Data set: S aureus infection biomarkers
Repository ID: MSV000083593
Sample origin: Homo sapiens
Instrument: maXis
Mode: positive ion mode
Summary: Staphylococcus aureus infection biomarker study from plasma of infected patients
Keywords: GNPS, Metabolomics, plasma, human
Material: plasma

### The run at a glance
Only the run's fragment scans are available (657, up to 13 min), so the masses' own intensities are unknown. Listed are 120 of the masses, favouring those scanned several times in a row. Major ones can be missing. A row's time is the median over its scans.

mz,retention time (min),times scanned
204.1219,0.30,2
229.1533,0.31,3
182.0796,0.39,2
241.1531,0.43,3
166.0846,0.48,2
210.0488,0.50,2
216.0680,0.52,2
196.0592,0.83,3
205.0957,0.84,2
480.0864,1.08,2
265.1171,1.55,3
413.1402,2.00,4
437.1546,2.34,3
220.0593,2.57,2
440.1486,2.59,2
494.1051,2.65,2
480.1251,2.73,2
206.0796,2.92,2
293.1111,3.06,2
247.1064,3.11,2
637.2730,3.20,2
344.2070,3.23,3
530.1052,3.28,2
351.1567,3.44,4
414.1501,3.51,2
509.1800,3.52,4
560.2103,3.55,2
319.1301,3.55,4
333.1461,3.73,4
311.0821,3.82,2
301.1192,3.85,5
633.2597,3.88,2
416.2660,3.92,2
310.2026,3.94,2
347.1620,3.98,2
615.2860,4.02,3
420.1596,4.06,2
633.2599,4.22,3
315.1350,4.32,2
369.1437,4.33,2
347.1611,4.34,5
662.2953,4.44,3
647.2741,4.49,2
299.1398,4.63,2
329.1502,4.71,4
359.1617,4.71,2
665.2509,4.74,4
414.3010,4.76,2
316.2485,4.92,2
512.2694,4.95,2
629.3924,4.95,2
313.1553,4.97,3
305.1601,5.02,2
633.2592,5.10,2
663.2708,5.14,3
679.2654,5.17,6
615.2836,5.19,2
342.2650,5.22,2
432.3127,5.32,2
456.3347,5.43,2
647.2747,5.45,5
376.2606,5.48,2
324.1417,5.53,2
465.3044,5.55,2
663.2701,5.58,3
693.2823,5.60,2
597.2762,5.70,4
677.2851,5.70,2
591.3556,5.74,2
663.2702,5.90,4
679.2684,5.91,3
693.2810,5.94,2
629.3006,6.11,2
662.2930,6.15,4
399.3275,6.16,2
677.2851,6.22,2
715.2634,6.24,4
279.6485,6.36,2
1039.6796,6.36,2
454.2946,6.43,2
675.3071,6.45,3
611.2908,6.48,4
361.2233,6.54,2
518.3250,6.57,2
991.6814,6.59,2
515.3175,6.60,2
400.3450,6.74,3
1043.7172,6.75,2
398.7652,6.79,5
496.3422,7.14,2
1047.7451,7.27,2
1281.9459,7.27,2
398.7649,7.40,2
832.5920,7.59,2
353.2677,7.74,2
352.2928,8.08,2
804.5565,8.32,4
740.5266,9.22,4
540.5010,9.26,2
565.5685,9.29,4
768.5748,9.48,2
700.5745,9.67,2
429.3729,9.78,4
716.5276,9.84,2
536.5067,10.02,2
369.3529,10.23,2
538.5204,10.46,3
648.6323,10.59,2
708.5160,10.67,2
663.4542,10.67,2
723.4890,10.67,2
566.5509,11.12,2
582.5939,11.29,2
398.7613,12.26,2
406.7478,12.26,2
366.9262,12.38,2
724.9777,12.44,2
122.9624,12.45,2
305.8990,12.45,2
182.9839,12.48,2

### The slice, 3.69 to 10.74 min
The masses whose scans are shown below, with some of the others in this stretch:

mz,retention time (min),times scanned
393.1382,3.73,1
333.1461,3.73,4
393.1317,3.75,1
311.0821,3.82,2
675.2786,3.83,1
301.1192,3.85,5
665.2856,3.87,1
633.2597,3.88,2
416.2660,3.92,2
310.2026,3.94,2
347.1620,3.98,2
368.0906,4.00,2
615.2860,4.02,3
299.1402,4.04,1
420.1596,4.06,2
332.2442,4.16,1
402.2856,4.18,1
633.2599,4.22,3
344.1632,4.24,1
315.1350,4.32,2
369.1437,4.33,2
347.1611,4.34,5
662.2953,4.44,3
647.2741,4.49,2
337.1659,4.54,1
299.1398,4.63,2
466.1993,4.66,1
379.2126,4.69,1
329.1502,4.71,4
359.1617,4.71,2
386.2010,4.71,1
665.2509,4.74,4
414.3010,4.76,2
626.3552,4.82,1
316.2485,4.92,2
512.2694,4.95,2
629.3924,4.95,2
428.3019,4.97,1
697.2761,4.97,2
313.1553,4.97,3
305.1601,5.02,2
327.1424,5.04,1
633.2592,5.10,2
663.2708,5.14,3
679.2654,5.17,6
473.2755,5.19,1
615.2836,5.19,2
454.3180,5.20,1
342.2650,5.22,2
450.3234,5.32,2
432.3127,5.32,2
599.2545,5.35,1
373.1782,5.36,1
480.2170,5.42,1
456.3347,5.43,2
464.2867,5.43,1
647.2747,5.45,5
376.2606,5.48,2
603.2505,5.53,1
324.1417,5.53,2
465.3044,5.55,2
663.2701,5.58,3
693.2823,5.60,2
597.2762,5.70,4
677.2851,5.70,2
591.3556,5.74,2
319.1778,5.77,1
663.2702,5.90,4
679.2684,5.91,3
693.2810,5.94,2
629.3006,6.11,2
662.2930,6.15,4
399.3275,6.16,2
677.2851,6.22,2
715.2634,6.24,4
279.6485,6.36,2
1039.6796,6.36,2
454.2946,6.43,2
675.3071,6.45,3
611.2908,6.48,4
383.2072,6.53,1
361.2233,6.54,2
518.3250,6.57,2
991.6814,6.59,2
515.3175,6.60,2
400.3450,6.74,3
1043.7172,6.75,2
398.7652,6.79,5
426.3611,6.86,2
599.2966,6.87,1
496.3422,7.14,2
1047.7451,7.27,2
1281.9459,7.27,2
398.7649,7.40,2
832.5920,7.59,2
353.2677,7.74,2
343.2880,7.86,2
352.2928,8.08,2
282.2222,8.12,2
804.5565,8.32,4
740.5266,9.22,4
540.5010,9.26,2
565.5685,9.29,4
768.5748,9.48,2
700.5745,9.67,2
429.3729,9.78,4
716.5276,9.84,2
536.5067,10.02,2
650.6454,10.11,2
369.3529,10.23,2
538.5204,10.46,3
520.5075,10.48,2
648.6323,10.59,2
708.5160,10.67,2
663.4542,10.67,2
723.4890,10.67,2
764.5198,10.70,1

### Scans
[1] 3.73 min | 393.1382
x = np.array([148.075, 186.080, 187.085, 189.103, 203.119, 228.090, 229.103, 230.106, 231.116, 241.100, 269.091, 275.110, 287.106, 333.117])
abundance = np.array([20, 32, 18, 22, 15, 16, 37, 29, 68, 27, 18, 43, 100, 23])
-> Losses from the precursor: C2H4O2 to 333.117. Ranked ion formulas (unconfirmed): C21H21N4O2S+, score 0.09. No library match.

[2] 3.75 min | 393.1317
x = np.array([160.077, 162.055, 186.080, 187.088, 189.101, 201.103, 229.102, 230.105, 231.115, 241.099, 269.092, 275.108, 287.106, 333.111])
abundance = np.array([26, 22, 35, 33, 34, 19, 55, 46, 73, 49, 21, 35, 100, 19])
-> Probably not a sample metabolite as such: calcium adduct ion, CaC14H27NO9+. (p = 0.55)

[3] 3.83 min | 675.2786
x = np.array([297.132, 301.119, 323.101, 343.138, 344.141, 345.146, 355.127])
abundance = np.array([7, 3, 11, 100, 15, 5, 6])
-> Ranked ion formulas (unconfirmed): C36H44NaO11+, score 0.10. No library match.

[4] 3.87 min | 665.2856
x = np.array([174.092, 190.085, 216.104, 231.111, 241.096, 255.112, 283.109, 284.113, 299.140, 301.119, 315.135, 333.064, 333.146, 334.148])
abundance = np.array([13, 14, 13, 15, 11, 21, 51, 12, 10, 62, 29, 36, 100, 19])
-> Possibly a dimer of the ion at 333.146. No confident formula. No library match.

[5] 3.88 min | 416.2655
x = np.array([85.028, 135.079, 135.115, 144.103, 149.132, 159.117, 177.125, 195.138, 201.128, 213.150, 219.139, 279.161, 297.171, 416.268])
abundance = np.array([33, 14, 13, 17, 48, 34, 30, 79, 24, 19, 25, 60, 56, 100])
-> Low-mass fragments fit 144.103 C7H14NO2+. No confident formula. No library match.

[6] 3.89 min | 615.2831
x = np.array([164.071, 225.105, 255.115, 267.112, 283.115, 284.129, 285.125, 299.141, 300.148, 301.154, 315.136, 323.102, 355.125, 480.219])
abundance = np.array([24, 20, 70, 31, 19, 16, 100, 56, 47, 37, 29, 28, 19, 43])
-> Ion C34H39N4O7+, likely [M+H]+ of C34H38N4O7; structure open. A better scan would help confirm this. (p = 0.83).
Peak formulas, by exact mass: m/z 480.219 C31H30NO4+ (loss of C3H9N3O3); m/z 301.154 C17H21N2O3+; m/z 300.148 C20H18N3+; m/z 284.129 C17H18NO3+; m/z 267.112 C16H15N2O2+; m/z 225.105 C7H17N2O6+; m/z 164.071 C9H10NO2+

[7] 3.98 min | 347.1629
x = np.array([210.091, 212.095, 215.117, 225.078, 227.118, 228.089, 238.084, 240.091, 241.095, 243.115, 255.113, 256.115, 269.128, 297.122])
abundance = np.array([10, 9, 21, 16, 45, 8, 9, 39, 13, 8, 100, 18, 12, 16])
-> Ion C18H23N2O5+, likely [M+H]+ of C18H22N2O5; structure open. (p = 0.92).
Peak formulas, by exact mass: m/z 297.122 C17H17N2O3+; m/z 269.128 C16H17N2O2+ (loss of C2H6O3); m/z 255.113 C15H15N2O2+ (loss of C3H8O3); m/z 243.115 C14H15N2O2+ (loss of C4H8O3); m/z 238.084 C15H12NO2+; m/z 227.118 C14H15N2O+ (loss of C4H8O4); m/z 215.117 C13H15N2O+ (loss of C5H8O4); m/z 210.091 C14H12NO+ (loss of C4H11NO4)

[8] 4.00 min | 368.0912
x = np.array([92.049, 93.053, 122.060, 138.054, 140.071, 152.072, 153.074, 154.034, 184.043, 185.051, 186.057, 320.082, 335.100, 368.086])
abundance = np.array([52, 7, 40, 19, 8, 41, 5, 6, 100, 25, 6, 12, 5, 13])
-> [M+H]+ of C16H15F2N3O3S: Pantoprazole sulfide, COc1ccnc(CSc2nc3ccc(OC(F)F)cc3[nH]2)c1OC. (p = 0.92). Likely class: Benzimidazoles.
Peak formulas, by exact mass: m/z 368.086 C16H16F2N3O3S+ precursor; m/z 320.082 C15H12F2N3O3+ (loss of CH4S); m/z 154.034 C4H9FNO2S+; m/z 138.054 C7H8NO2+ (*c1nccc(OC)c1OC)
Ranked candidates for C16H15F2N3O3S [M+H]+: 0.92 Pantoprazole sulfide, COc1ccnc(CSc2nc3ccc(OC(F)F)cc3[nH]2)c1OC; 0.08 other

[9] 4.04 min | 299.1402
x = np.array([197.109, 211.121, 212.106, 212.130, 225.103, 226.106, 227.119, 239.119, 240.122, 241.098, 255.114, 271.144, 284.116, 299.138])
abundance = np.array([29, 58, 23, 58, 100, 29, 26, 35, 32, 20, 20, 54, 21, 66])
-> The ion is C17H19N2O3+. (p = 0.99).
Peak formulas, by exact mass: m/z 299.138 C17H19N2O3+ precursor; m/z 271.144 C16H19N2O2+ (loss of CO); m/z 255.114 C15H15N2O2+ (loss of C2H4O); m/z 241.098 C14H13N2O2+ (loss of C3H6O); m/z 239.119 C15H15N2O+ (loss of C2H4O2); m/z 227.119 C14H15N2O+ (loss of C3H4O2); m/z 225.103 C14H13N2O+ (loss of C3H6O2); m/z 212.106 C14H14NO+ (loss of C3H5NO2); m/z 211.121 C14H15N2+ (loss of C3H4O3); m/z 197.109 C13H13N2+ (loss of C4H6O3)

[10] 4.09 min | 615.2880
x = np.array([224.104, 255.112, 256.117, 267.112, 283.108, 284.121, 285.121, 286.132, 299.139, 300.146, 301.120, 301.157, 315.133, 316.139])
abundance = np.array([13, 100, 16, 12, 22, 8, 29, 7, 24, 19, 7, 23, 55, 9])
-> Ion C34H39N4O7+, likely [M+H]+ of C34H38N4O7; structure open. (p = 0.94).
Peak formulas, by exact mass: m/z 286.132 C19H16N3+; m/z 284.121 C12H18N3O5+; m/z 267.112 C16H15N2O2+; m/z 255.112 C15H15N2O2+

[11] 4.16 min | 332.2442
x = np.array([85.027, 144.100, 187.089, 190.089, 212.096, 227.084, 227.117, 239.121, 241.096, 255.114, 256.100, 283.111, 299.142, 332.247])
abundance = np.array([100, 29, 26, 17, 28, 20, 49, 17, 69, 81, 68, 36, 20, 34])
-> Level 3: CAR 10:0;O | C17H33NO5 | [M+H]+.
Peak formulas, by exact mass: m/z 144.100 C7H14NO2+ (loss of C10H20O3); m/z 85.027 C4H5O2+

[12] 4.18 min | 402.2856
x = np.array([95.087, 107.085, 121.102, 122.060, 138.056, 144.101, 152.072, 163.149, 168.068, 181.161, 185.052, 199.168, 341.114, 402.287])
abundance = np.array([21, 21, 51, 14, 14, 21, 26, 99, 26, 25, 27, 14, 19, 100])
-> Low-mass fragments fit 163.149 C12H19+, 121.102 C9H13+, 95.087 C7H11+. No confident formula. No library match.

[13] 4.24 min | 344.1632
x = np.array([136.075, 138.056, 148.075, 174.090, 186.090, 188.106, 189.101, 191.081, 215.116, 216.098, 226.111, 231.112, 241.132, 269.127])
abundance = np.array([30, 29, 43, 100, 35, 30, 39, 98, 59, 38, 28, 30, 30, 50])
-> Ion C18H22N3O4+, likely [M+H]+ of C18H21N3O4; structure open. (p = 0.72).
Peak formulas, by exact mass: m/z 269.127 C16H17N2O2+ (loss of C2H5NO2); m/z 241.132 C15H17N2O+ (loss of C3H5NO3); m/z 231.112 C13H15N2O2+ (loss of C5H7NO2); m/z 216.098 C8H14N3O4+ (loss of C10H8); m/z 215.116 C13H15N2O+ (loss of C5H7NO3); m/z 191.081 C10H11N2O2+ (loss of C8H11NO2); m/z 189.101 C11H13N2O+ (loss of C7H9NO3); m/z 188.106 C12H14NO+ (loss of C6H8N2O3); m/z 186.090 C12H12NO+ (loss of C6H10N2O3); m/z 174.090 C11H12NO+ (loss of C7H10N2O3); m/z 148.075 C9H10NO+ (loss of C9H12N2O3); m/z 138.056 C7H8NO2+; m/z 136.075 C8H10NO+
Ranked candidates for C18H21N3O4 [M+H]+: 0.44 COc1ccc2[nH]c3c(c2c1)CCN1C(=O)CN(CCO)C(=O)C31C; 0.56 other

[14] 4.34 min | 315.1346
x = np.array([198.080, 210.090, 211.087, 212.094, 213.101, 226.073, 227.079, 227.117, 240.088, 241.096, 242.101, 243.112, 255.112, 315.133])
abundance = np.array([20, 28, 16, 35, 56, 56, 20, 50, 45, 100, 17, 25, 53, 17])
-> The ion is C17H19N2O4+. (p = 0.96).
Peak formulas, by exact mass: m/z 315.133 C17H19N2O4+ precursor; m/z 255.112 C15H15N2O2+ (loss of C2H4O2); m/z 243.112 C14H15N2O2+ (loss of C3H4O2); m/z 241.096 C14H13N2O2+ (loss of C3H6O2); m/z 227.117 C14H15N2O+ (loss of C3H4O3); m/z 227.079 C13H11N2O2+ (loss of C4H8O2); m/z 213.101 C13H13N2O+ (loss of C4H6O3); m/z 211.087 C13H11N2O+ (loss of C4H8O3); m/z 210.090 C14H12NO+ (loss of C3H7NO3)

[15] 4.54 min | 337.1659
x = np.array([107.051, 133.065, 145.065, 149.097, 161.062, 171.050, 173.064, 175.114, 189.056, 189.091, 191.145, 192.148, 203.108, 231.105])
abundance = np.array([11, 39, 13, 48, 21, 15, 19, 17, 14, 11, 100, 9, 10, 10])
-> Ion C18H25O6+, likely [M+H]+ of C18H24O6; structure open. (p = 0.86).
Peak formulas, by exact mass: m/z 203.108 C13H15O2+ (loss of C5H10O4); m/z 191.145 C13H19O+ (loss of C5H6O5); m/z 189.091 C12H13O2+ (loss of C6H12O4); m/z 189.056 C11H9O3+ (loss of C7H16O3); m/z 149.097 C10H13O+ (loss of C8H12O5); m/z 145.065 C10H9O+ (loss of C8H16O5); m/z 133.065 C9H9O+; m/z 107.051 C7H7O+

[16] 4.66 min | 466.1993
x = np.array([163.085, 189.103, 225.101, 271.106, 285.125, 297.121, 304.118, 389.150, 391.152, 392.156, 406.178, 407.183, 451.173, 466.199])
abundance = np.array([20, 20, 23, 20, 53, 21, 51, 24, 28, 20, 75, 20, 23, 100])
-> Ion C25H28N3O6+, likely [M+H]+ of C25H27N3O6; structure open. (p = 0.78).
Peak formulas, by exact mass: m/z 466.199 C25H28N3O6+ precursor; m/z 406.178 C23H24N3O4+ (loss of C2H4O2); m/z 392.156 C22H22N3O4+ (loss of C3H6O2); m/z 391.152 C24H23O5+ (loss of CH5N3O); m/z 389.150 C23H21N2O4+ (loss of C2H7NO2); m/z 304.118 C16H18NO5+ (loss of C9H10N2O); m/z 297.121 C17H17N2O3+ (loss of C8H11NO3); m/z 271.106 C15H15N2O3+ (loss of C10H13NO3); m/z 225.101 C14H13N2O+; m/z 189.103 C11H13N2O+; m/z 163.085 C9H11N2O+
Ranked candidates for C25H27N3O6 [M+H]+: 0.37 Uroerythrin, C=CC1=C(C)C(=O)N=C1C=c1[nH]c(=Cc2[nH]c(O)c(C)c2CCC(=O)O)c(CCC(=O)O)c1C; 0.09 C=CC1=C(C)C(=O)NC1=Cc1[nH]c(C=C2NC(=O)C(C)=C2CCC(=O)O)c(CCC(=O)O)c1C; 0.08 C=CC1=C(C)C(=Cc2[nH]c(C=C3NC(=O)C(C)=C3CCC(=O)O)c(CCC(=O)O)c2C)NC1=O; 0.07 C=CC1=C(C)C(C=c2[nH]c(=Cc3[nH]c(O)c(C)c3CCC(=O)O)c(CCC(=O)O)c2C)=NC1=O; 0.05 C=Cc1c(C=c2[nH]c(=CC3=NC(=O)C(C)=C3CCC(=O)O)c(CCC(=O)O)c2C)[nH]c(O)c1C; 0.34 other

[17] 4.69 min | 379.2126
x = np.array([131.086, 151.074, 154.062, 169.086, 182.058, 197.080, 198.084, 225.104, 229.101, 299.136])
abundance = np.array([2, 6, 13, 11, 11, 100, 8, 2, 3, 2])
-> Tentatively CCCCCCCCCC(=CC1=C(C)C(=O)C(OC)=C(OC)C1=O)C(=O)O (C21H30O6, [M+H]+). (p = 0.51). Likely class: Prenol lipids.
Peak formulas, by exact mass: m/z 197.080 C10H13O4+ (loss of C11H18O2); m/z 169.086 C9H13O3+; m/z 151.074 C9H11O2+
Ranked candidates for C21H30O6 [M+H]+: 0.51 CCCCCCCCCC(=CC1=C(C)C(=O)C(OC)=C(OC)C1=O)C(=O)O; 0.49 other

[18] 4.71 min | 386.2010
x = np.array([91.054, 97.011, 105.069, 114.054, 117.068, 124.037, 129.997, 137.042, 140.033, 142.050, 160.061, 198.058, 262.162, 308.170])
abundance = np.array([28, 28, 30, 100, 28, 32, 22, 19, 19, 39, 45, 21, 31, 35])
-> Tentative composition C19H32NO5S+. This spectrum alone may not be enough to confirm it. (p = 0.53).
Peak formulas, by exact mass: m/z 308.170 C17H26NO2S+ (loss of C2H6O3); m/z 198.058 C9H12NO2S+ (loss of C10H20O3); m/z 160.061 C6H10NO4+; m/z 142.050 C6H8NO3+; m/z 140.033 C6H6NO3+; m/z 137.042 C8H9S+; m/z 129.997 C4H4NO2S+; m/z 124.037 C6H6NO2+; m/z 117.068 C9H9+; m/z 114.054 C5H8NO2+; m/z 105.069 C8H9+; m/z 97.011 C5H5S+; m/z 91.054 C7H7+

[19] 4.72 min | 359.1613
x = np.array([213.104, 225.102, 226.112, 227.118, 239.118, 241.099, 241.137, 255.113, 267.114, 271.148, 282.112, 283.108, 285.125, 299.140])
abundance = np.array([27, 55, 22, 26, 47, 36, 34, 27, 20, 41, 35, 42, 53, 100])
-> Ion C19H23N2O5+, likely [M+H]+ of C19H22N2O5; structure open. (p = 0.87).
Peak formulas, by exact mass: m/z 299.140 C17H19N2O3+ (loss of C2H4O2); m/z 285.125 C16H17N2O3+ (loss of C3H6O2); m/z 283.108 C16H15N2O3+ (loss of C3H8O2); m/z 282.112 C17H16NO3+ (loss of C2H7NO2); m/z 267.114 C16H15N2O2+ (loss of C3H8O3); m/z 255.113 C15H15N2O2+ (loss of C4H8O3); m/z 241.099 C14H13N2O2+ (loss of C5H10O3); m/z 239.118 C15H15N2O+ (loss of C4H8O4); m/z 227.118 C14H15N2O+ (loss of C5H8O4); m/z 225.102 C14H13N2O+ (loss of C5H10O4)

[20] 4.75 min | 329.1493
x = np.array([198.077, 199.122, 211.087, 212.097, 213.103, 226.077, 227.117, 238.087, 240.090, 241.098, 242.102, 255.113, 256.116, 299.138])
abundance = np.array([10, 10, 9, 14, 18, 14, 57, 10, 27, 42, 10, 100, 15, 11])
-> Ion C18H21N2O4+, likely [M+H]+ of C18H20N2O4; structure open. (p = 0.92).
Peak formulas, by exact mass: m/z 299.138 C17H19N2O3+ (loss of CH2O); m/z 255.113 C15H15N2O2+ (loss of C3H6O2); m/z 241.098 C14H13N2O2+ (loss of C4H8O2); m/z 238.087 C15H12NO2+ (loss of C3H9NO2); m/z 227.117 C14H15N2O+ (loss of C4H6O3); m/z 213.103 C13H13N2O+ (loss of C5H8O3); m/z 211.087 C13H11N2O+ (loss of C5H10O3); m/z 199.122 C13H15N2+ (loss of C5H6O4); m/z 198.077 C9H12NO4+ (loss of C9H9N)

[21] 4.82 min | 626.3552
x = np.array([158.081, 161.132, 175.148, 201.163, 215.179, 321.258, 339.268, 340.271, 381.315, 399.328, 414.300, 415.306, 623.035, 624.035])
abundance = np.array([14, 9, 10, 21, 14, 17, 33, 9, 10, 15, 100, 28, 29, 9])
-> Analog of 23-carboxy-7-hydroxy-24-norcholan-3-yl b-D-glucopyranosiduronic acid (CC(CCC(=O)O)C1CCC2C3C(O)CC4CC(OC5OC(C(=O)O)C(O)C(O)C5O)CCC4(C)C3CCC12C); mass difference +57.0215, +C2H3NO. 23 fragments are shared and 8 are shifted. So [M+H]+ of C32H51NO11. The scaffold is a hypothesis.
Peak formulas, by exact mass: m/z 414.300 C26H40NO3+; m/z 339.268 C24H35O+; m/z 321.258 C24H33+; m/z 215.179 C16H23+; m/z 201.163 C15H21+; m/z 175.148 C13H19+; m/z 161.132 C12H17+

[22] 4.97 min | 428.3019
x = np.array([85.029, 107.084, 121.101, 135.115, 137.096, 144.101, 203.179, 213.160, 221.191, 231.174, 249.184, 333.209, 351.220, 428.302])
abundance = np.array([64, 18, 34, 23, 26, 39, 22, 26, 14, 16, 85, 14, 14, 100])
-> Level 3: CAR 16:2;O2 | C23H41NO6 | [M+H]+. Only the carbons, unsaturation and extra oxygens of the chain are known.
Peak formulas, by exact mass: m/z 428.302 C23H42NO6+ precursor; m/z 351.220 C20H31O5+; m/z 333.209 C20H29O4+; m/z 249.184 C16H25O2+ (loss of C7H17NO4); m/z 231.174 C16H23O+; m/z 221.191 C15H25O+; m/z 203.179 C15H23+; m/z 144.101 C7H14NO2+; m/z 137.096 C9H13O+; m/z 135.115 C10H15+; m/z 121.101 C9H13+; m/z 107.084 C8H11+; m/z 85.029 C4H5O2+

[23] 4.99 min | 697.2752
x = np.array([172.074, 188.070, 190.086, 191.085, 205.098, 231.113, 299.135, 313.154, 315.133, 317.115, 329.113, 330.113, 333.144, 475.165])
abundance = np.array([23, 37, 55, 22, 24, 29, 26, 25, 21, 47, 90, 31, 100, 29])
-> No confident formula. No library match.

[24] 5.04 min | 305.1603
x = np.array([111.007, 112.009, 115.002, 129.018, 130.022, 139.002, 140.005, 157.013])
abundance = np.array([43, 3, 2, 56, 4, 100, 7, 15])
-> Ion C14H25O7+, likely [M+H]+ of C14H24O7; structure open. (p = 1.00). Likely class: Carboxylic acids and derivatives.
Peak formulas, by exact mass: m/z 157.013 C6H5O5+; m/z 129.018 C5H5O4+ (loss of C9H20O3); m/z 111.007 C5H3O3+
Ranked candidates for C14H24O7 [M+H]+: 0.06 CCCCOC(=O)CC(O)(CC(=O)OCC)C(=O)OCC; 0.05 5-butoxy-3-butoxycarbonyl-3-hydroxy-5-oxopentanoic acid, CCCCOC(=O)CC(O)(CC(=O)O)C(=O)OCCCC; 0.05 1,3-Dibutyl citrate, CCCCOC(=O)CC(O)(CC(=O)OCCCC)C(=O)O; 0.84 other

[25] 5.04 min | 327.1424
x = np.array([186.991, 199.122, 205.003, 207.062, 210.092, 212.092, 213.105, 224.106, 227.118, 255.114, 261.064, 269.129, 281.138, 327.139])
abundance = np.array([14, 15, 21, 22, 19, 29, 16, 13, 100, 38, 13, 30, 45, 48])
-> Appears at about the same time as scan 24, and the two masses fit one molecule, C14H24O7, as [M+H]+ there and [M+Na]+ here. So this ion is probably C14H24NaO7+.

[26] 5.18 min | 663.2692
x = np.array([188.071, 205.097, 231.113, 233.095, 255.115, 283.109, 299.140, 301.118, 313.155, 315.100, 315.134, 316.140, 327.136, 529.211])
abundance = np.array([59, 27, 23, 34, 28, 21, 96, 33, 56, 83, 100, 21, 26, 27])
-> No confident formula. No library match.

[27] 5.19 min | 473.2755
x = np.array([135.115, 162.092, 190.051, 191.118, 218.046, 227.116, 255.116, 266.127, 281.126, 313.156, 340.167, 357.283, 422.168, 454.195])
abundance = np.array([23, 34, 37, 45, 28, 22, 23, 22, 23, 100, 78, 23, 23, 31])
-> No confident formula. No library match.

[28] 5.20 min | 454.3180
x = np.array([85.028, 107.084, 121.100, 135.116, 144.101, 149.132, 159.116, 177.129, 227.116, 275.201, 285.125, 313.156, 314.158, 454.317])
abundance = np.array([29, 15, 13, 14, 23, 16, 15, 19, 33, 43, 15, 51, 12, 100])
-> Level 3: CAR 18:3;O2 | C25H43NO6 | [M+H]+. Only the carbons, unsaturation and extra oxygens of the chain are known.
Peak formulas, by exact mass: m/z 454.317 C25H44NO6+ precursor; m/z 275.201 C18H27O2+ (loss of C7H17NO4); m/z 159.116 C12H15+; m/z 149.132 C11H17+; m/z 144.101 C7H14NO2+; m/z 135.116 C10H15+; m/z 121.100 C9H13+; m/z 107.084 C8H11+; m/z 85.028 C4H5O2+

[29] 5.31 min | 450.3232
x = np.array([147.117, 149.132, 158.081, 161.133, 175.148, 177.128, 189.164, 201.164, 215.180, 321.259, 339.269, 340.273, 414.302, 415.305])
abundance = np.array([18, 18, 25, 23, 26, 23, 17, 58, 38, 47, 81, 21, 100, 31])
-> The ion is C26H44NO5+. (p = 1.00). Likely class: Steroids and steroid derivatives. Possibly formed in the source.
Peak formulas, by exact mass: m/z 414.302 C26H40NO3+ (loss of 2 H2O); m/z 339.269 C24H35O+; m/z 215.180 C16H23+; m/z 201.164 C15H21+; m/z 189.164 C14H21+; m/z 177.128 C12H17O+; m/z 175.148 C13H19+; m/z 161.133 C12H17+; m/z 158.081 C7H12NO3+; m/z 149.132 C11H17+; m/z 147.117 C11H15+

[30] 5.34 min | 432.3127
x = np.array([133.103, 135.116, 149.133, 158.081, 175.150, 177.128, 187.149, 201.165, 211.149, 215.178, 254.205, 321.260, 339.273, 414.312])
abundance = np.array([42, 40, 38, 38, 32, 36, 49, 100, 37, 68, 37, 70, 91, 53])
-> The ion is C26H42NO4+. (p = 1.00). Likely class: Steroids and steroid derivatives. Possibly formed in the source.
Peak formulas, by exact mass: m/z 321.260 C24H33+; m/z 215.178 C16H23+; m/z 211.149 C16H19+; m/z 201.165 C15H21+; m/z 187.149 C14H19+; m/z 177.128 C12H17O+; m/z 158.081 C7H12NO3+; m/z 149.133 C11H17+; m/z 135.116 C10H15+

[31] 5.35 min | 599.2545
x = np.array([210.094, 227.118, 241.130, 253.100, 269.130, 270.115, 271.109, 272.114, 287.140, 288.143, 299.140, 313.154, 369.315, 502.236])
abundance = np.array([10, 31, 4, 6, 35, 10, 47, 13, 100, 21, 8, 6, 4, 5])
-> Ion C33H35N4O7+, likely [M+H]+ of C33H34N4O7; structure open. (p = 0.93). Likely class: Tetrapyrroles and derivatives.
Peak formulas, by exact mass: m/z 502.236 C29H32N3O5+ (loss of C4H3NO2); m/z 227.118 C14H15N2O+
Ranked candidates for C33H34N4O7 [M+H]+: 0.45 C=CC1=C(C)C(=Cc2[nH]c(C(=O)c3[nH]c(C=C4NC(=O)C(C)=C4C=C)c(C)c3CCC(=O)O)c(CCC(=O)O)c2C)NC1=O; 0.55 other

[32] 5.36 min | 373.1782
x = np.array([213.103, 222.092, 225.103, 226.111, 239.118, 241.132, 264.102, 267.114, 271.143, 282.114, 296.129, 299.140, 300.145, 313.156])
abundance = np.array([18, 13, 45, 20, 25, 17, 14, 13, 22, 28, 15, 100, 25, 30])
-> Ion C20H25N2O5+, likely [M+H]+ of C20H24N2O5; structure open. (p = 0.71).
Peak formulas, by exact mass: m/z 313.156 C18H21N2O3+ (loss of C2H4O2); m/z 299.140 C17H19N2O3+ (loss of C3H6O2); m/z 296.129 C18H18NO3+ (loss of C2H7NO2); m/z 282.114 C17H16NO3+ (loss of C3H9NO2); m/z 271.143 C16H19N2O2+ (loss of C4H6O3); m/z 267.114 C16H15N2O2+ (loss of C4H10O3); m/z 264.102 C17H14NO2+; m/z 241.132 C15H17N2O+ (loss of C5H8O4); m/z 239.118 C15H15N2O+ (loss of C5H10O4); m/z 225.103 C14H13N2O+ (loss of C6H12O4); m/z 222.092 C15H12NO+ (loss of C5H13NO4); m/z 213.103 C13H13N2O+ (loss of C7H12O4)

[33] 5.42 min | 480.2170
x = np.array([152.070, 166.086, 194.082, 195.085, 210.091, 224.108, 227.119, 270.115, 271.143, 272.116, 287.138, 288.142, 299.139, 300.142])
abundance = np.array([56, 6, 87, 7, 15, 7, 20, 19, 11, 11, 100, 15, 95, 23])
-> Ion C26H30N3O6+, likely [M+H]+ of C26H29N3O6; structure open. (p = 0.91). Likely class: Tetrapyrroles and derivatives.
Peak formulas, by exact mass: m/z 299.139 C17H19N2O3+ (loss of C9H11NO3); m/z 287.138 C16H19N2O3+ (loss of C10H11NO3); m/z 272.116 C18H14N3+; m/z 271.143 C16H19N2O2+; m/z 227.119 C14H15N2O+; m/z 224.108 C15H14NO+; m/z 210.091 C14H12NO+; m/z 194.082 C10H12NO3+; m/z 166.086 C9H12NO2+; m/z 152.070 C8H10NO2+
Ranked candidates for C26H29N3O6 [M+H]+: 0.11 C=CC1=C(C)C(=Cc2[nH]c(Cc3[nH]c(C=O)c(C)c3CCC(=O)O)c(CCC(=O)O)c2C)NC1=O; 0.11 C=CC1=C(C)C(=O)NC1=Cc1[nH]c(Cc2[nH]c(C=O)c(C)c2CCC(=O)O)c(CCC(=O)O)c1C; 0.78 other

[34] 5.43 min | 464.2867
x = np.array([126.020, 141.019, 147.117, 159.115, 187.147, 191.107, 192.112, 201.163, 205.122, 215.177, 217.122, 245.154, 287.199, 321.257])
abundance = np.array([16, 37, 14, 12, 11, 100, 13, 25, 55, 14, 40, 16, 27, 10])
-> Ranked ion formulas (unconfirmed): C26H42NO4S+, score 0.23. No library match.

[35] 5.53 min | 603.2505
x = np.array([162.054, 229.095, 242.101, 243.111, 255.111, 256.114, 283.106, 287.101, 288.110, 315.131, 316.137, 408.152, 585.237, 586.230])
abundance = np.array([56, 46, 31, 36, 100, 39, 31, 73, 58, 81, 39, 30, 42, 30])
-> Tentatively COc1cc(-c2ccc(N(C)CCN(C)c3ccc(-c4cc(OC)c(C(=O)O)c(OC)c4)nc3)cn2)cc(OC)c1C(=O)O or a related isomer (C32H34N4O8, [M+H]+). (p = 0.50).
Peak formulas, by exact mass: m/z 585.237 C32H33N4O7+ (loss of H2O); m/z 287.101 C15H15N2O4+; m/z 242.101 C11H16NO5+; m/z 229.095 C13H13N2O2+; m/z 162.054 C9H8NO2+
Ranked candidates for C32H34N4O8 [M+H]+: 0.40 COc1cc(-c2ccc(N(C)CCN(C)c3ccc(-c4cc(OC)c(C(=O)O)c(OC)c4)nc3)cn2)cc(OC)c1C(=O)O; 0.60 other

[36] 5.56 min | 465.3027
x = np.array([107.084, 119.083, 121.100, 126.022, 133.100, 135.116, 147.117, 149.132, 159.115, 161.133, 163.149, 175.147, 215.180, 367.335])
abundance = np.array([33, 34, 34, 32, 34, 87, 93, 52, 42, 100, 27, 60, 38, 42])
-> The ion is C27H45O4S+. (p = 0.98). Likely class: Steroids and steroid derivatives.
Peak formulas, by exact mass: m/z 367.335 C27H43+ (loss of H2O4S); m/z 175.147 C13H19+; m/z 163.149 C12H19+; m/z 161.133 C12H17+; m/z 159.115 C12H15+; m/z 149.132 C11H17+; m/z 147.117 C11H15+; m/z 135.116 C10H15+; m/z 133.100 C10H13+; m/z 121.100 C9H13+; m/z 107.084 C8H11+

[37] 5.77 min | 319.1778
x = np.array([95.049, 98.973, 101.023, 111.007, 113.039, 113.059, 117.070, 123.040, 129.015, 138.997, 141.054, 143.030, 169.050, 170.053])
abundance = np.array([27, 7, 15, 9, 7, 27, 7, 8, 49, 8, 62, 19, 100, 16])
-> Ion C15H27O7+, likely [M+H]+ of C15H26O7; structure open. A better scan would help confirm this. (p = 0.70).
Peak formulas, by exact mass: m/z 169.050 C8H9O4+; m/z 141.054 C7H9O3+ (loss of C8H18O4); m/z 117.070 C9H9+; m/z 113.059 C6H9O2+; m/z 113.039 C9H5+; m/z 111.007 C5H3O3+; m/z 101.023 C4H5O3+; m/z 95.049 C6H7O+
Ranked candidates for C15H26O7 [M+H]+: 0.08 CCCCOC(=O)CC(O)(CC(=O)OCCCC)C(=O)OC (in silico); 0.04 CCCCOC(=O)CC(O)(CC(=O)OC)C(=O)OCCCC (in silico); 0.88 other

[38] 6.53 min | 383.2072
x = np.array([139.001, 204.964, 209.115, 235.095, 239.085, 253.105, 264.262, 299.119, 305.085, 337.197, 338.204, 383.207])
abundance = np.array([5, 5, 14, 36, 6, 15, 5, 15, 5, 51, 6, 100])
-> Likely Tributyl citrate, CCCCOC(=O)CC(O)(CC(=O)OCCCC)C(=O)OCCCC (C18H32O7, [M+Na]+). (p = 0.75). Likely class: Carboxylic acids and derivatives. Another ion of the same compound would help confirm this.
Peak formulas, by exact mass: m/z 383.207 C18H32NaO7+ precursor; m/z 337.197 C17H30NaO5+ (loss of CH2O2); m/z 253.105 C11H18NaO5+ (loss of C7H14O2); m/z 235.095 C11H16NaO4+ (loss of C7H16O3)

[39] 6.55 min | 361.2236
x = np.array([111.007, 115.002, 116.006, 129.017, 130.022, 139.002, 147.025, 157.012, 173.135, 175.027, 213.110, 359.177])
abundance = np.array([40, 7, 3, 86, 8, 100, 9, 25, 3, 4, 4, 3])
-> Appears at about the same time as scan 38, and together they fit one molecule, C18H32O7, as [M+Na]+ there and [M+H]+ here. Likely Tributyl citrate, CCCCOC(=O)CC(O)(CC(=O)OCCCC)C(=O)OCCCC (C18H32O7, [M+H]+). (p = 0.78). Likely class: Carboxylic acids and derivatives.
Peak formulas, by exact mass: m/z 213.110 C11H17O4+ (loss of C7H16O3); m/z 157.012 C6H5O5+; m/z 129.017 C5H5O4+; m/z 115.002 C4H3O4+; m/z 111.007 C5H3O3+
Ranked candidates for C18H32O7 [M+H]+: 0.78 Tributyl citrate, CCCCOC(=O)CC(O)(CC(=O)OCCCC)C(=O)OCCCC; 0.05 dibutyl 2-(1-butylperoxyethenyl)-2-hydroxybutanedioate, C=C(OOCCCC)C(O)(CC(=O)OCCCC)C(=O)OCCCC; 0.04 tris(2-methylpropyl) 2-hydroxypropane-1,2,3-tricarboxylate, CC(C)COC(=O)CC(O)(CC(=O)OCC(C)C)C(=O)OCC(C)C; 0.13 other

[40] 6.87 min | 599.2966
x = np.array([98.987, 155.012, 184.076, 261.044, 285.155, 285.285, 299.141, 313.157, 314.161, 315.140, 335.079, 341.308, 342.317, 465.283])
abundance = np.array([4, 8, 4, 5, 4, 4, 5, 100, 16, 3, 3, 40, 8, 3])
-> Tentatively C=CC1=C(C)C(=Cc2[nH]c(Cc3[nH]c(C=C4NC(=O)C(C)=C4C=C)c(C)c3CCC(=O)O)c(CCC(=O)OC)c2C)NC1=O or a related isomer (C34H38N4O6, [M+H]+). (p = 0.50). Likely class: Tetrapyrroles and derivatives.
Peak formulas, by exact mass: m/z 285.155 C12H21N4O4+; m/z 184.076 C12H10NO+
Ranked candidates for C34H38N4O6 [M+H]+: 0.17 C=CC1=C(C)C(=Cc2[nH]c(Cc3[nH]c(C=C4NC(=O)C(C)=C4C=C)c(C)c3CCC(=O)O)c(CCC(=O)OC)c2C)NC1=O; 0.10 C=CC1=C(C)C(=O)NC1=Cc1[nH]c(C(C)c2[nH]c(C=C3NC(=O)C(C)=C3C=C)c(C)c2CCC(=O)O)c(CCC(=O)O)c1C; 0.08 C=CC1=C(C)C(=Cc2[nH]c(Cc3[nH]c(C=C4NC(=O)C(C)=C4C=C)c(C)c3CCC(=O)OC)c(CCC(=O)O)c2C)NC1=O; 0.05 C=CC1=C(C)C(=O)NC1=Cc1[nH]c(Cc2[nH]c(C=C3NC(=O)C(C)=C3C=C)c(C)c2CCC(=O)OC)c(CCC(=O)O)c1C; 0.60 other

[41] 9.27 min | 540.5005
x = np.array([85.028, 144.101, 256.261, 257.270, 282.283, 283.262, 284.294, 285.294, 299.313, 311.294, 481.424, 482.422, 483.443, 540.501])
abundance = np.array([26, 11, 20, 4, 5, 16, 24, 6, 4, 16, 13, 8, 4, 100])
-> [M+H]+ of CAR 26:0, C33H65NO4 (rule-based lipid annotation).
Peak formulas, by exact mass: m/z 540.501 C33H66NO4+ precursor; m/z 483.443 C30H59O4+ (loss of C3H7N); m/z 482.422 C29H56NO4+ (loss of C4H10); m/z 481.424 C30H57O4+ (loss of C3H9N); m/z 311.294 C20H39O2+; m/z 284.294 C18H38NO+; m/z 283.262 C18H35O2+; m/z 256.261 C16H34NO+; m/z 144.101 C7H14NO2+; m/z 85.028 C4H5O2+

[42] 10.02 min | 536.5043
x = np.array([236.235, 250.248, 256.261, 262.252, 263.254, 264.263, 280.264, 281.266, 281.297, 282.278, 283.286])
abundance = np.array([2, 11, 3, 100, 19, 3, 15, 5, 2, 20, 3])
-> Ion C34H66NO3+, likely [M+H]+ of C34H65NO3; structure open. (p = 0.99). Likely class: Sphingolipids.
Peak formulas, by exact mass: m/z 282.278 C18H36NO+; m/z 280.264 C18H34NO+; m/z 262.252 C18H32N+

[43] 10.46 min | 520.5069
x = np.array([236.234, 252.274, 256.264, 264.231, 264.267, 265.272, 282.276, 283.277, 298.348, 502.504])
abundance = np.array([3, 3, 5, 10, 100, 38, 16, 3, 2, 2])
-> [M+H-H2O]+ of Cer 18:1;O2/16:0, C34H67NO3; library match, given at the level the spectrum supports. Double-bond positions are not determined. Belongs to ceramide.
Peak formulas, by exact mass: m/z 282.276 C18H36NO+; m/z 264.267 C18H34N+; m/z 256.264 C16H34NO+

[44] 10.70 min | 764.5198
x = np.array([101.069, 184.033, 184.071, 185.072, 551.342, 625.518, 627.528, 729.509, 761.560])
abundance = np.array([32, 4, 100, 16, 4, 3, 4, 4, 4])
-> Tentative composition C43H75NO8P+.
Peak formulas, by exact mass: m/z 184.071 C5H15NO4P+

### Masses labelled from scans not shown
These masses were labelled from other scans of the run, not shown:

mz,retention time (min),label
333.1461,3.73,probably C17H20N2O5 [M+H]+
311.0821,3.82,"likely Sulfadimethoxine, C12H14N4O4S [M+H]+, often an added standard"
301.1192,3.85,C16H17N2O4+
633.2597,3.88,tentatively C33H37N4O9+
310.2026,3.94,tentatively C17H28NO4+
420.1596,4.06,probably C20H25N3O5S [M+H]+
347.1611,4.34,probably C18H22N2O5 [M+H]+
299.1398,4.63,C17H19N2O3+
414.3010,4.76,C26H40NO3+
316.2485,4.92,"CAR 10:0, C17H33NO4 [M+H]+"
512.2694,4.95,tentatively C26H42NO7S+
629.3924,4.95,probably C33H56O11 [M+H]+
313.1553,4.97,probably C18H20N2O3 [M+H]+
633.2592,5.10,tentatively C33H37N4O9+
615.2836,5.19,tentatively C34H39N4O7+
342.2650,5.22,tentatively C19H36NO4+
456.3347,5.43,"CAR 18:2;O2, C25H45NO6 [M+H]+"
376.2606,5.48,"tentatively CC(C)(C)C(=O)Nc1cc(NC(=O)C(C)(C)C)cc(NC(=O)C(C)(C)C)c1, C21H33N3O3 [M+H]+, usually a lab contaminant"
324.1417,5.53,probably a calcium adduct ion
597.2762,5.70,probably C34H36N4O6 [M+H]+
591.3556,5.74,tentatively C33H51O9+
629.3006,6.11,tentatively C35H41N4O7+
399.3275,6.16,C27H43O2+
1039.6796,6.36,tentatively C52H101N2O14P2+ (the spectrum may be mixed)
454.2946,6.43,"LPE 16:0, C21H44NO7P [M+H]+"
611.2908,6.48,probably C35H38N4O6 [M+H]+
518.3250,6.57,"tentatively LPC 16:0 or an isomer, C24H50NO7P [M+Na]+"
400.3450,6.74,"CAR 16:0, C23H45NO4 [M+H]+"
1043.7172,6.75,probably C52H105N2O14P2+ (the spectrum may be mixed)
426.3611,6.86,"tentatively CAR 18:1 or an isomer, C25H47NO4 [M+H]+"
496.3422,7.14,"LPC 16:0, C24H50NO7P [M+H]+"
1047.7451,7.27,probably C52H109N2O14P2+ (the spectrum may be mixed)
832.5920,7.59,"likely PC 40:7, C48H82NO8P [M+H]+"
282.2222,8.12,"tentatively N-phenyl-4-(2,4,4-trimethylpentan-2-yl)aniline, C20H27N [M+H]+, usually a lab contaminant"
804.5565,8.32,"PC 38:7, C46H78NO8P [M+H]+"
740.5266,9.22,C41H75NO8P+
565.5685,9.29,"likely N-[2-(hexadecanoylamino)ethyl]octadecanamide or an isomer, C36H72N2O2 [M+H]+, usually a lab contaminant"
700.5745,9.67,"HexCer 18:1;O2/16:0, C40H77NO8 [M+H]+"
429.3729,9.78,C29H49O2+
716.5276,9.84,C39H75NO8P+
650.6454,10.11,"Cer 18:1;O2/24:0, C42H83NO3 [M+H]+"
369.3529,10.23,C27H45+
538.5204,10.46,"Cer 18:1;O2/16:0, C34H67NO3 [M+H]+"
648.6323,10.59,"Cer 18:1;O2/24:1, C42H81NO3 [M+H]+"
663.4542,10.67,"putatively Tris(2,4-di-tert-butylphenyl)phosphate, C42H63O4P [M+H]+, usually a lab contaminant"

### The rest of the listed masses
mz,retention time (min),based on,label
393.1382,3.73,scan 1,unknown
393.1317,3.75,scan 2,probably a calcium adduct ion
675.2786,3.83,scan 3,unknown
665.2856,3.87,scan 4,unknown
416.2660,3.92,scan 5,unknown
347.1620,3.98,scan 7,probably C18H22N2O5 [M+H]+
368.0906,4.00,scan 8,"Pantoprazole sulfide, C16H15F2N3O3S [M+H]+"
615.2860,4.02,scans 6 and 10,probably C34H38N4O7 [M+H]+
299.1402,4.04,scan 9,C17H19N2O3+
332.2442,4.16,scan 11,"CAR 10:0;O, C17H33NO5 [M+H]+"
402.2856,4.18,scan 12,unknown
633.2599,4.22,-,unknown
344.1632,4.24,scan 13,probably C18H21N3O4 [M+H]+
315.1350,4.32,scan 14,C17H19N2O4+
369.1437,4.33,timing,probably [M+Na]+ of the molecule that gives 347.1611 (C18H22N2O5)
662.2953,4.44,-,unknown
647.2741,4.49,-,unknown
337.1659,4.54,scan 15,probably C18H24O6 [M+H]+
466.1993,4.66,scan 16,probably C25H27N3O6 [M+H]+
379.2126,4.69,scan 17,"tentatively CCCCCCCCCC(=CC1=C(C)C(=O)C(OC)=C(OC)C1=O)C(=O)O, C21H30O6 [M+H]+"
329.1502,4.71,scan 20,probably C18H20N2O4 [M+H]+
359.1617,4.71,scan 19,probably C19H22N2O5 [M+H]+
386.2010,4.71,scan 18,tentatively C19H32NO5S+
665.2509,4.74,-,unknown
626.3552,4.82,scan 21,probably C32H51NO11 [M+H]+
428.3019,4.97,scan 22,"CAR 16:2;O2, C23H41NO6 [M+H]+"
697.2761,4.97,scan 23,unknown
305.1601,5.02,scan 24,probably C14H24O7 [M+H]+
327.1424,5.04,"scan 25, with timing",probably [M+Na]+ of the molecule that gives 305.1601 (C14H24O7)
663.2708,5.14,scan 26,unknown
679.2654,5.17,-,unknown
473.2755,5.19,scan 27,unknown
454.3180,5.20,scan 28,"CAR 18:3;O2, C25H43NO6 [M+H]+"
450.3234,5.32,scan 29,C26H44NO5+
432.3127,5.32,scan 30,C26H42NO4+
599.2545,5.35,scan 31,probably C33H34N4O7 [M+H]+
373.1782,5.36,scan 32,probably C20H24N2O5 [M+H]+
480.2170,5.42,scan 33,probably C26H29N3O6 [M+H]+
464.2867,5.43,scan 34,unknown
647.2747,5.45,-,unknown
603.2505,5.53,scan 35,"tentatively COc1cc(-c2ccc(N(C)CCN(C)c3ccc(-c4cc(OC)c(C(=O)O)c(OC)c4)nc3)cn2)cc(OC)c1C(=O)O or an isomer, C32H34N4O8 [M+H]+"
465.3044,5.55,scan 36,C27H45O4S+
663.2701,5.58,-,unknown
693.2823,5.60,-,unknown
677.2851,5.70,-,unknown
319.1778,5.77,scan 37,probably C15H26O7 [M+H]+
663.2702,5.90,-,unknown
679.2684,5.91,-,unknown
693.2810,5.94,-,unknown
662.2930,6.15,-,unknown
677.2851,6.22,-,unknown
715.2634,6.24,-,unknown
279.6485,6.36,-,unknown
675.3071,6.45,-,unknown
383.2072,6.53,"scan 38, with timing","probably [M+Na]+ of the molecule that gives 361.2233 (likely Tributyl citrate), usually a lab contaminant"
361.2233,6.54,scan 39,"likely Tributyl citrate, C18H32O7 [M+H]+, usually a lab contaminant"
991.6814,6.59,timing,probably [2M+H]+ of the molecule that gives 518.3250 (tentatively LPC 16:0 or an isomer)
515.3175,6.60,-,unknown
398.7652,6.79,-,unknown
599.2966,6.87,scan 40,"tentatively C=CC1=C(C)C(=Cc2[nH]c(Cc3[nH]c(C=C4NC(=O)C(C)=C4C=C)c(C)c3CCC(=O)O)c(CCC(=O)OC)c2C)NC1=O or an isomer, C34H38N4O6 [M+H]+"
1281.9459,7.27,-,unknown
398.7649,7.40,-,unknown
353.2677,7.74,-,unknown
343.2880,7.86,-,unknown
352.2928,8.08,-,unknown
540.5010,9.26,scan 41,"CAR 26:0, C33H65NO4 [M+H]+"
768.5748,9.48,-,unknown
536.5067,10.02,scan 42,probably C34H65NO3 [M+H]+
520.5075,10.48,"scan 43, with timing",probably [M+H-H2O]+ of the molecule that gives 538.5204 (Cer 18:1;O2/16:0)
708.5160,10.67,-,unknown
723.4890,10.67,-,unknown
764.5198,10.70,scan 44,tentatively C43H75NO8P+

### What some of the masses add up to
- At 4.34 min, 2 masses probably come from one molecule, C18H22N2O5: 347.1611 [M+H]+ and 369.1437 [M+Na]+.
- At 5.02 min, 2 masses probably come from one molecule, C14H24O7: 305.1601 [M+H]+ and 327.1424 [M+Na]+.
- At 6.54 min, 2 masses probably come from one molecule, likely Tributyl citrate (C18H32O7), usually a lab contaminant: 361.2233 [M+H]+ and 383.2072 [M+Na]+.
- At 6.57 min, 2 masses probably come from one molecule, tentatively LPC 16:0 or an isomer (C24H50NO7P): 518.3250 [M+Na]+ and 991.6814 [2M+H]+.
- At 10.46 min, 2 masses probably come from one molecule, Cer 18:1;O2/16:0 (C34H67NO3): 538.5204 [M+H]+ and 520.5075 [M+H-H2O]+.